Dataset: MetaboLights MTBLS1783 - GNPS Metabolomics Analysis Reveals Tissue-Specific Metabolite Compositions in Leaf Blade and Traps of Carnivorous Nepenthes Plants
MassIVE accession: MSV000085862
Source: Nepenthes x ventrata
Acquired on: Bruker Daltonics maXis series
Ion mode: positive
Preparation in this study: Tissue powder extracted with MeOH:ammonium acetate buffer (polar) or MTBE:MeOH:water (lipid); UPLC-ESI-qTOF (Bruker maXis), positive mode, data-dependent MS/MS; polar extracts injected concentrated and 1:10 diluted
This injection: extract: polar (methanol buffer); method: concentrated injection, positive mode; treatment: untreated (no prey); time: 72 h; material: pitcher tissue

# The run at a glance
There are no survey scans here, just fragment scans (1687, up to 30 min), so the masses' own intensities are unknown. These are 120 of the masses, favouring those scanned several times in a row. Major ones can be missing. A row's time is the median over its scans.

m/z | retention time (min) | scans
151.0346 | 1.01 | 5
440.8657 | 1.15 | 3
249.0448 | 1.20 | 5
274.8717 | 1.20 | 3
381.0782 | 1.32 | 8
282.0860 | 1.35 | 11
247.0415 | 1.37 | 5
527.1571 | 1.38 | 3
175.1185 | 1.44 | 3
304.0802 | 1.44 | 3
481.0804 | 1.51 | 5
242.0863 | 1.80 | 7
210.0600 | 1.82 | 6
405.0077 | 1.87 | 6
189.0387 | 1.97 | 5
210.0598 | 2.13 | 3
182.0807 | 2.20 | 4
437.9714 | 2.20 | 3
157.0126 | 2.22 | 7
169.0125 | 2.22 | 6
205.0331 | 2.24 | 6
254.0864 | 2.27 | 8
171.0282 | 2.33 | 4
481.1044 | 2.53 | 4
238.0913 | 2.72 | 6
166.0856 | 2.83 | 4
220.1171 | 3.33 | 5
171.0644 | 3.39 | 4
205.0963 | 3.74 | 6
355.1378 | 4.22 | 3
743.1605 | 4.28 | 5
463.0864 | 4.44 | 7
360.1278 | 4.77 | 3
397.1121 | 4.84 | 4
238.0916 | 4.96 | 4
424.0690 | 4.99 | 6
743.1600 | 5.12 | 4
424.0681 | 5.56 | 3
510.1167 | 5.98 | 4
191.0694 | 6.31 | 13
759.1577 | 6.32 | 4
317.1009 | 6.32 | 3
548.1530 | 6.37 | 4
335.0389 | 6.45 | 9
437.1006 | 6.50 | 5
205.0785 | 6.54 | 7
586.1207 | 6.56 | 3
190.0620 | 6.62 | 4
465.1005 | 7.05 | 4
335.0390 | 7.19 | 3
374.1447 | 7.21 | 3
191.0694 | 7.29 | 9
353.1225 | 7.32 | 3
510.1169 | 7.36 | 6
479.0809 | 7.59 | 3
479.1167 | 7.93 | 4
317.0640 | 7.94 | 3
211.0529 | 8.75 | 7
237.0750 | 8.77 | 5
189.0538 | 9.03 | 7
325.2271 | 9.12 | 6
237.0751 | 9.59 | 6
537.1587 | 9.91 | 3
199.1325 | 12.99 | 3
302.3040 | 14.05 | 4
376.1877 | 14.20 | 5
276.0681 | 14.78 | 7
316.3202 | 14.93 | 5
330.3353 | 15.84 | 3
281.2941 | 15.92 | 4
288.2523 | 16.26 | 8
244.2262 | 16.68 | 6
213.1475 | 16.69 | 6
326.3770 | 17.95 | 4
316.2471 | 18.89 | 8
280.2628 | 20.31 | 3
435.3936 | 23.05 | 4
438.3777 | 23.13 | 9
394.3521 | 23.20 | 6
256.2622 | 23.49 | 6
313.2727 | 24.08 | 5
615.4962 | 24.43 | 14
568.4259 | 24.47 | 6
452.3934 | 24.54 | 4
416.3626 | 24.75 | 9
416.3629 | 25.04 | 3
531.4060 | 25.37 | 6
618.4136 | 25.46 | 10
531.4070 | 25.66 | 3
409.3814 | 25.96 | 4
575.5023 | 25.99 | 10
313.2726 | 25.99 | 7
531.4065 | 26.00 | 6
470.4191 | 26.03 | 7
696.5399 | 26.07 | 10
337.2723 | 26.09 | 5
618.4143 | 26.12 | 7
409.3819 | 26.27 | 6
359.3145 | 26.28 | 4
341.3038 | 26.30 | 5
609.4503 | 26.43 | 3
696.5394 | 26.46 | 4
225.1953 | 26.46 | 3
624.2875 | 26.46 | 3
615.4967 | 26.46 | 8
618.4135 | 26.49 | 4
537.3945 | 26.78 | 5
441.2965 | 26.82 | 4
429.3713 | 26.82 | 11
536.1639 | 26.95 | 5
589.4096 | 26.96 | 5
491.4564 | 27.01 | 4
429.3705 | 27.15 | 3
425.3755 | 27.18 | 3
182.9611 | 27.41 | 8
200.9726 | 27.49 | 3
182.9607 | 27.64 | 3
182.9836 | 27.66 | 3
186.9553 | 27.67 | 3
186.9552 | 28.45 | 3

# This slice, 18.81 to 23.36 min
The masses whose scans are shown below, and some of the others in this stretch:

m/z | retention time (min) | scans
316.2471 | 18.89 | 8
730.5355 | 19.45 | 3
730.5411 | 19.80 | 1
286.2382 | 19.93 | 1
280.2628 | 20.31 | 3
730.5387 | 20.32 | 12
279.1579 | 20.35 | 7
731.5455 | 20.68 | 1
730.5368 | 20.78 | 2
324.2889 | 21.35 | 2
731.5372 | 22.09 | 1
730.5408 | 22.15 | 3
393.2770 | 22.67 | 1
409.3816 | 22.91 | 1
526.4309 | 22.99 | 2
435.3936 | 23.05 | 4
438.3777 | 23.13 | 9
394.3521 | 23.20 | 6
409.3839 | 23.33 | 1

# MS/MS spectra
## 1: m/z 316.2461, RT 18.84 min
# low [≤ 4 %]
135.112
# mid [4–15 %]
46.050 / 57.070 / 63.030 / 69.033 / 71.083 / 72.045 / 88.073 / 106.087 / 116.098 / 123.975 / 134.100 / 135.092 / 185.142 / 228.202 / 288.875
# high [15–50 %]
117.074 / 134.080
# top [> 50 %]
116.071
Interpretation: Composition C17H34NO4+; not identified further. A better scan would help confirm this.
Peak assignments:
  134.080 C5H12NO3+
  116.071 C5H10NO2+
  106.087 C4H12NO2+
  72.045 C3H6NO+
  69.033 C4H5O+
  57.070 C4H9+

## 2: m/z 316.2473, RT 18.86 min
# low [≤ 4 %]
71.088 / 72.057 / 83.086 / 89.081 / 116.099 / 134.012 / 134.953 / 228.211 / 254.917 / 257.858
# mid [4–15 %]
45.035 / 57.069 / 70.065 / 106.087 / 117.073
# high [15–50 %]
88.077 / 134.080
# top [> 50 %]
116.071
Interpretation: Composition C17H34NO4+; not identified further.
Peak assignments:
  134.080 C5H12NO3+
  116.071 C5H10NO2+
  106.087 C4H12NO2+
  88.077 C4H10NO+
  70.065 C4H8N+
  57.069 C4H9+

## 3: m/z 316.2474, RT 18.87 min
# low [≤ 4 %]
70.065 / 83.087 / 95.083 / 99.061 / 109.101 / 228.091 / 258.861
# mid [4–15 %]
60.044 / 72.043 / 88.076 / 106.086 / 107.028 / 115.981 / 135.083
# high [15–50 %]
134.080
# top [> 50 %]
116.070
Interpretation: Composition C17H34NO4+; not identified further.
Peak assignments:
  134.080 C5H12NO3+
  116.070 C5H10NO2+
  106.086 C4H12NO2+
  88.076 C4H10NO+
  60.044 C2H6NO+

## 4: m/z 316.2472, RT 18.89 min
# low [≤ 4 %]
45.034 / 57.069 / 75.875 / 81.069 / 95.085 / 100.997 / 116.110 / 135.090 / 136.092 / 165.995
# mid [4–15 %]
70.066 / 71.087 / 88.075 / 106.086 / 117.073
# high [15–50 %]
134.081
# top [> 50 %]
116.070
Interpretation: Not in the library, but it fragments like Lauric isopropanolamide (CCCCCCCCCCCC(=O)NCC(C)O) offset by +58.0055 = +C2H2O2. Formula C17H33NO4, [M+H]+. Treat the relationship as a lead only.
Peak assignments:
  134.081 C5H12NO3+
  116.070 C5H10NO2+
  95.085 C7H11+
  81.069 C6H9+
  57.069 C4H9+

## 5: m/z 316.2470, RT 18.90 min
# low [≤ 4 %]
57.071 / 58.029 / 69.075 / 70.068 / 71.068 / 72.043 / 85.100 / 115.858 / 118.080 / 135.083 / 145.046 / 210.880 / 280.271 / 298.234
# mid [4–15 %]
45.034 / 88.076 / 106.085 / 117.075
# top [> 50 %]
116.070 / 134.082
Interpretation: Composition C17H34NO4+; not identified further.
Peak assignments:
  134.082 C5H12NO3+
  116.070 C5H10NO2+
  106.085 C4H12NO2+
  88.076 C4H10NO+
  45.034 C2H5O+

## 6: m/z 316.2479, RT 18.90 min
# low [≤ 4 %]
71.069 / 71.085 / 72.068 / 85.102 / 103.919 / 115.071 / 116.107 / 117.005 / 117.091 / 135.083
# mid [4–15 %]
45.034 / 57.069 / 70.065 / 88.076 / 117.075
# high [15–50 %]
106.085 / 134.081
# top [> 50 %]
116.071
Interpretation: Composition C17H34NO4+; not identified further.
Peak assignments:
  134.081 C5H12NO3+
  116.071 C5H10NO2+
  106.085 C4H12NO2+
  88.076 C4H10NO+
  70.065 C4H8N+
  57.069 C4H9+
  45.034 C2H5O+

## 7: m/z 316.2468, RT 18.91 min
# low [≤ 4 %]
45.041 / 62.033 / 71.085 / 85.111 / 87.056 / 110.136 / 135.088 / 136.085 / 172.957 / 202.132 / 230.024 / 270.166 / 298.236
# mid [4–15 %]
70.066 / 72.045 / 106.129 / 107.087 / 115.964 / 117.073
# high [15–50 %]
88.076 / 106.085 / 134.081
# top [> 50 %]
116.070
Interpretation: Composition C17H34NO4+; not identified further. Class: Fatty Acyls.
Peak assignments:
  134.081 C5H12NO3+
  116.070 C5H10NO2+
  106.085 C4H12NO2+
  88.076 C4H10NO+
  72.045 C3H6NO+
  70.066 C4H8N+

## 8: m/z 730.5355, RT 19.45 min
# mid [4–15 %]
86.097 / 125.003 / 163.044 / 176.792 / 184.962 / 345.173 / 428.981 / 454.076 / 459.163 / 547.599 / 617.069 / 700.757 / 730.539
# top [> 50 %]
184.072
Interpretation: Level 3: PC 32:2 | C40H76NO8P | [M+H]+. Sum composition; the individual chains are not resolved.
Peak assignments:
  730.539 C40H77NO8P+ precursor
  184.072 C5H15NO4P+
  86.097 C5H12N+

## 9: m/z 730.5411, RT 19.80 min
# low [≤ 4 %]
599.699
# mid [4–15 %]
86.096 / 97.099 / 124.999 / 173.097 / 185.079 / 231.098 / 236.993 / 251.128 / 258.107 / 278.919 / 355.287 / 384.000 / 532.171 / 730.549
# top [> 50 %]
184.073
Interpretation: Likely formula C40H76NO8P ([M+H]+, ion C40H77NO8P+).
Peak assignments:
  251.128 C14H19O4+
  236.993 C10H6O5P+
  231.098 C7H20O6P+
  184.073 C5H15NO4P+
  173.097 C12H13O+
  124.999 C2H6O4P+
  86.096 C5H12N+

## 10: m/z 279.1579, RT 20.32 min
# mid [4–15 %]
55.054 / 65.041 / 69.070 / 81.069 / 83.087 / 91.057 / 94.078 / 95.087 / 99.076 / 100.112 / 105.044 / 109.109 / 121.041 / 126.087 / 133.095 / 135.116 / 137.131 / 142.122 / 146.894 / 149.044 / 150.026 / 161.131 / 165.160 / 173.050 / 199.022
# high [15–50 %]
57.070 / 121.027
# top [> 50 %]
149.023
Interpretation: Likely formula C16H22O4 ([M+H]+, ion C16H23O4+).
Peak assignments:
  161.131 C12H17+
  149.023 C8H5O3+
  137.131 C10H17+
  135.116 C10H15+
  121.027 C7H5O2+
  81.069 C6H9+
  69.070 C5H9+
  57.070 C4H9+
  55.054 C4H7+

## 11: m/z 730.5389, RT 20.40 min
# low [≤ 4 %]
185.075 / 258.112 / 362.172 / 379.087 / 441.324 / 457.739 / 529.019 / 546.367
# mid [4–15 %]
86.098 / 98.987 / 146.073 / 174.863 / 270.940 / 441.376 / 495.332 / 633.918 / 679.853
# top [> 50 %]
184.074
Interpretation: PC 32:2, C40H76NO8P, [M+H]+; phosphatidylcholine by its class-specific fragments. Only the total of carbons and double bonds is known.

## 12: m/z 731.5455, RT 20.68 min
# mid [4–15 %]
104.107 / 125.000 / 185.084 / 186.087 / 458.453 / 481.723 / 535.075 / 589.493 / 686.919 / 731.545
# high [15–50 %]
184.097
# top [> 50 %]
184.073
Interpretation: Likely the lipid SM 38:6;O2 (C43H77N2O6P, [M+H-H2O]+).
Peak assignments:
  731.545 C43H76N2O5P+ precursor
  184.073 C5H15NO4P+
  125.000 C2H6O4P+
  104.107 C5H14NO+

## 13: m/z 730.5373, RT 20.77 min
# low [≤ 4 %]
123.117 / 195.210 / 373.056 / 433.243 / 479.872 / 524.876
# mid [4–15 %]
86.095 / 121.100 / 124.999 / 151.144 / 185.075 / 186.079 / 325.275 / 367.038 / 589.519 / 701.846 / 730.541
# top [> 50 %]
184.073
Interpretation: Composition C40H77NO8P+; not identified further.
Peak assignments:
  730.541 C40H77NO8P+ precursor
  589.519 C38H69O4+
  184.073 C5H15NO4P+
  124.999 C2H6O4P+

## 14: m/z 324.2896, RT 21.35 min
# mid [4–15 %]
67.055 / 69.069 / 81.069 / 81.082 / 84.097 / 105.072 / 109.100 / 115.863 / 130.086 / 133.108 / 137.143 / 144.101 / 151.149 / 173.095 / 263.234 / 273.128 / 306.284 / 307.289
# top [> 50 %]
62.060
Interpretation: Lipid: NAE 18:2 (C20H37NO2, [M+H]+). The chain is known only by its carbons and double bonds.
Peak assignments:
  263.234 C18H31O+
  144.101 C7H14NO2+
  130.086 C6H12NO2+
  109.100 C8H13+
  81.069 C6H9+
  69.069 C5H9+
  67.055 C5H7+
  62.060 C2H8NO+

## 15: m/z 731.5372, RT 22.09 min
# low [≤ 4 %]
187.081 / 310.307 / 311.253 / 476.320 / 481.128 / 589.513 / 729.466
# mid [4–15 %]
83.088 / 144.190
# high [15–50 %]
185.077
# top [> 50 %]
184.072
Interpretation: Likely formula C40H76NO8P ([M+H]+, ion C40H77NO8P+). What was isolated is the M+1 isotope of that ion.

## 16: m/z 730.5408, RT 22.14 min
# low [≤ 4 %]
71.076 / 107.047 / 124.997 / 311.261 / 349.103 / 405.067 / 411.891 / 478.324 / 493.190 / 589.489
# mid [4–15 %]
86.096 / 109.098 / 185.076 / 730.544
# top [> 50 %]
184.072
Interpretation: Likely formula C40H76NO8P ([M+H]+, ion C40H77NO8P+). Class: Glycerophospholipids.
Peak assignments:
  730.544 C40H77NO8P+ precursor
  184.072 C5H15NO4P+
  86.096 C5H12N+

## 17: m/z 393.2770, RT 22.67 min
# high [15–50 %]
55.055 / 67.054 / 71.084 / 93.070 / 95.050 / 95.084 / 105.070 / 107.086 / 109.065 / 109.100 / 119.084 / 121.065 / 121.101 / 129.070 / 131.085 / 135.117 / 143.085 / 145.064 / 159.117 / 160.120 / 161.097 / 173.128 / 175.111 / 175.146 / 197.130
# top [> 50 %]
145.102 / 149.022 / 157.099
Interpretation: Ion formula probably C27H37O2+. A better scan would help confirm this.
Ranked candidates for C27H36O2 [M+H]+:
  3-hydroxy-10'-apo-alpha-carotenal, CC(C=CC=O)=CC=CC=C(C)C=CC=C(C)C=CC1C(C)=CC(O)CC1(C)C: 30%
  not listed: 70%
Peak assignments:
  175.111 C12H15O+
  161.097 C11H13O+
  159.117 C12H15+
  145.102 C11H13+
  145.064 C10H9O+
  143.085 C11H11+
  135.117 C10H15+
  131.085 C10H11+
  129.070 C10H9+
  121.101 C9H13+
  121.065 C8H9O+
  119.084 C9H11+
  109.100 C8H13+
  109.065 C7H9O+
  107.086 C8H11+
  105.070 C8H9+
  95.084 C7H11+
  93.070 C7H9+
  71.084 C5H11+
  67.054 C5H7+
  55.055 C4H7+

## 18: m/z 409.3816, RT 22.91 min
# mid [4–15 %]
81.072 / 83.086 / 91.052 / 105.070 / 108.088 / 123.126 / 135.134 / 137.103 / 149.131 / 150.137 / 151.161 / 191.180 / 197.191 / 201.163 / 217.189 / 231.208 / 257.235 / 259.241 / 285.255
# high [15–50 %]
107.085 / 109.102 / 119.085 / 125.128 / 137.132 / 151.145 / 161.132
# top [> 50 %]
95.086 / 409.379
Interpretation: Ion formula probably C30H49+.
Peak assignments:
  409.379 C30H49+ precursor
  285.255 C21H33+
  259.241 C19H31+
  201.163 C15H21+
  191.180 C14H23+
  161.132 C12H17+
  149.131 C11H17+
  137.132 C10H17+
  119.085 C9H11+
  109.102 C8H13+
  107.085 C8H11+
  105.070 C8H9+
  95.086 C7H11+
  83.086 C6H11+

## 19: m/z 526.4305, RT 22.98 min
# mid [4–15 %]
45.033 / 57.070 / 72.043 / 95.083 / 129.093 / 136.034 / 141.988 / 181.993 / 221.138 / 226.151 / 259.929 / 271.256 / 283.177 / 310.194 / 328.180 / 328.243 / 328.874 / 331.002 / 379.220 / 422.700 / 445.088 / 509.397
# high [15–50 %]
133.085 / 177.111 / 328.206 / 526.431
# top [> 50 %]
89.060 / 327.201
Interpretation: Likely formula C27H56O8 ([M+NH4]+, ion C27H60NO8+).
Ranked candidates for C27H56O8 [M+NH4]+:
  CCCCCCCCCCCC(C)OCCOCCOCCOCCOCCOCCOCCO (in silico): 7%
  CCCCCCCCCCCCCOCCOCCOCCOCCOCCOCCOCCO: 7%
  not listed: 86%
Peak assignments:
  526.431 C27H60NO8+ precursor
  327.201 C14H31O8+
  57.070 C4H9+
  45.033 C2H5O+

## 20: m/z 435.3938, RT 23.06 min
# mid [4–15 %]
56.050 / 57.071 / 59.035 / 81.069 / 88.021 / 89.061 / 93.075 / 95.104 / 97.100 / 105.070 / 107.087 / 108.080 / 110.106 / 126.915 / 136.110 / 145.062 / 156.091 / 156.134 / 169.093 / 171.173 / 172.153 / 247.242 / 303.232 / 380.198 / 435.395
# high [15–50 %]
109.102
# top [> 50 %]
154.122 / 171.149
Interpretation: Ion formula probably C27H51N2O2+.
Peak assignments:
  435.395 C27H51N2O2+ precursor
  247.242 C18H31+
  171.173 C11H23O+
  171.149 C9H19N2O+
  154.122 C9H16NO+
  108.080 C7H10N+
  105.070 C8H9+
  97.100 C7H13+
  81.069 C6H9+
  56.050 C3H6N+

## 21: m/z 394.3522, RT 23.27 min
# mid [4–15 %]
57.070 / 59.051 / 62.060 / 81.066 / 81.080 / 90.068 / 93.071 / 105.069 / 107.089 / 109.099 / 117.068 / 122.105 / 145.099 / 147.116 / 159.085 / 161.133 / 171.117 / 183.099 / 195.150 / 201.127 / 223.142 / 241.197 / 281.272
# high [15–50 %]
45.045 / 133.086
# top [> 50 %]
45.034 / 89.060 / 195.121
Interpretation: Likely formula C21H44O5 ([M+NH4]+, ion C21H48NO5+). A better scan would help confirm this.
Ranked candidates for C21H44O5 [M+NH4]+:
  2-[2-[2-(2-tridecoxyethoxy)ethoxy]ethoxy]ethanol, CCCCCCCCCCCCCOCCOCCOCCOCCO: 12%
  2-[2-[2-(2-tridecan-7-yloxyethoxy)ethoxy]ethoxy]ethanol, CCCCCCC(CCCCCC)OCCOCCOCCOCCO: 6%
  CCCCCCCCCCCC(C)OCCOCCOCCOCCO (in silico): 4%
  not listed: 78%
Peak assignments:
  195.121 C8H19O5+
  161.133 C12H17+
  147.116 C11H15+
  105.069 C8H9+
  93.071 C7H9+
  57.070 C4H9+
  45.034 C2H5O+

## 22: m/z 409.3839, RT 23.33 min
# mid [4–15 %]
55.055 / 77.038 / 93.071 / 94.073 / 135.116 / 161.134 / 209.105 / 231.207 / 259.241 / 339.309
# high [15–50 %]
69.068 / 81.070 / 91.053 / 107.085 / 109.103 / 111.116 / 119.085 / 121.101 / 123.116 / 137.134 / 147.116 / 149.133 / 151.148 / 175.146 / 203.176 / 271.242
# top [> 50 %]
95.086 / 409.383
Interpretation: Ion formula probably C30H49+.
Peak assignments:
  409.383 C30H49+ precursor
  271.242 C20H31+
  259.241 C19H31+
  151.148 C11H19+
  149.133 C11H17+
  147.116 C11H15+
  135.116 C10H15+
  123.116 C9H15+
  121.101 C9H13+
  119.085 C9H11+
  111.116 C8H15+
  107.085 C8H11+
  95.086 C7H11+
  91.053 C7H7+
  81.070 C6H9+
  77.038 C6H5+

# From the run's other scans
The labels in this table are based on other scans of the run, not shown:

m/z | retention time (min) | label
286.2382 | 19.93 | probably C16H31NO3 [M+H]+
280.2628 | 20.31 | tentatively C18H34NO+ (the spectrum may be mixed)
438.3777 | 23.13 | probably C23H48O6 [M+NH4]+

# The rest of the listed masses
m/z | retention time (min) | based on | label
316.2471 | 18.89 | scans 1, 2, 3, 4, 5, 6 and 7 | probably C17H33NO4 [M+H]+
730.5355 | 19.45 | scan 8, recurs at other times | PC 32:2, C40H76NO8P [M+H]+ (perhaps background, or a peak's tail)
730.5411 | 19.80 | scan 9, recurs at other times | probably C40H76NO8P [M+H]+ (perhaps background, or a peak's tail)
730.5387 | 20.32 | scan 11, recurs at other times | PC 32:2, C40H76NO8P [M+H]+ (perhaps background, or a peak's tail)
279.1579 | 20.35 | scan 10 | probably C16H22O4 [M+H]+
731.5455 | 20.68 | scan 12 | likely SM 38:6;O2, C43H77N2O6P [M+H-H2O]+
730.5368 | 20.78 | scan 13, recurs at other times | C40H77NO8P+ (perhaps background, or a peak's tail)
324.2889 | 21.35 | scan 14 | NAE 18:2, C20H37NO2 [M+H]+
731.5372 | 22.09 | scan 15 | perhaps an isotope peak of C40H77NO8P+
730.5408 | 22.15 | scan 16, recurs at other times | probably C40H76NO8P [M+H]+ (perhaps background, or a peak's tail)
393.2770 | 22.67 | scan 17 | tentatively C27H37O2+
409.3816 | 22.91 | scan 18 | tentatively C30H49+
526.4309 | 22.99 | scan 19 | probably C27H56O8 [M+NH4]+
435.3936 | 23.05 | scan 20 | tentatively C27H51N2O2+
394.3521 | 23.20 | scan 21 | probably C21H44O5 [M+NH4]+
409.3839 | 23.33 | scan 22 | tentatively C30H49+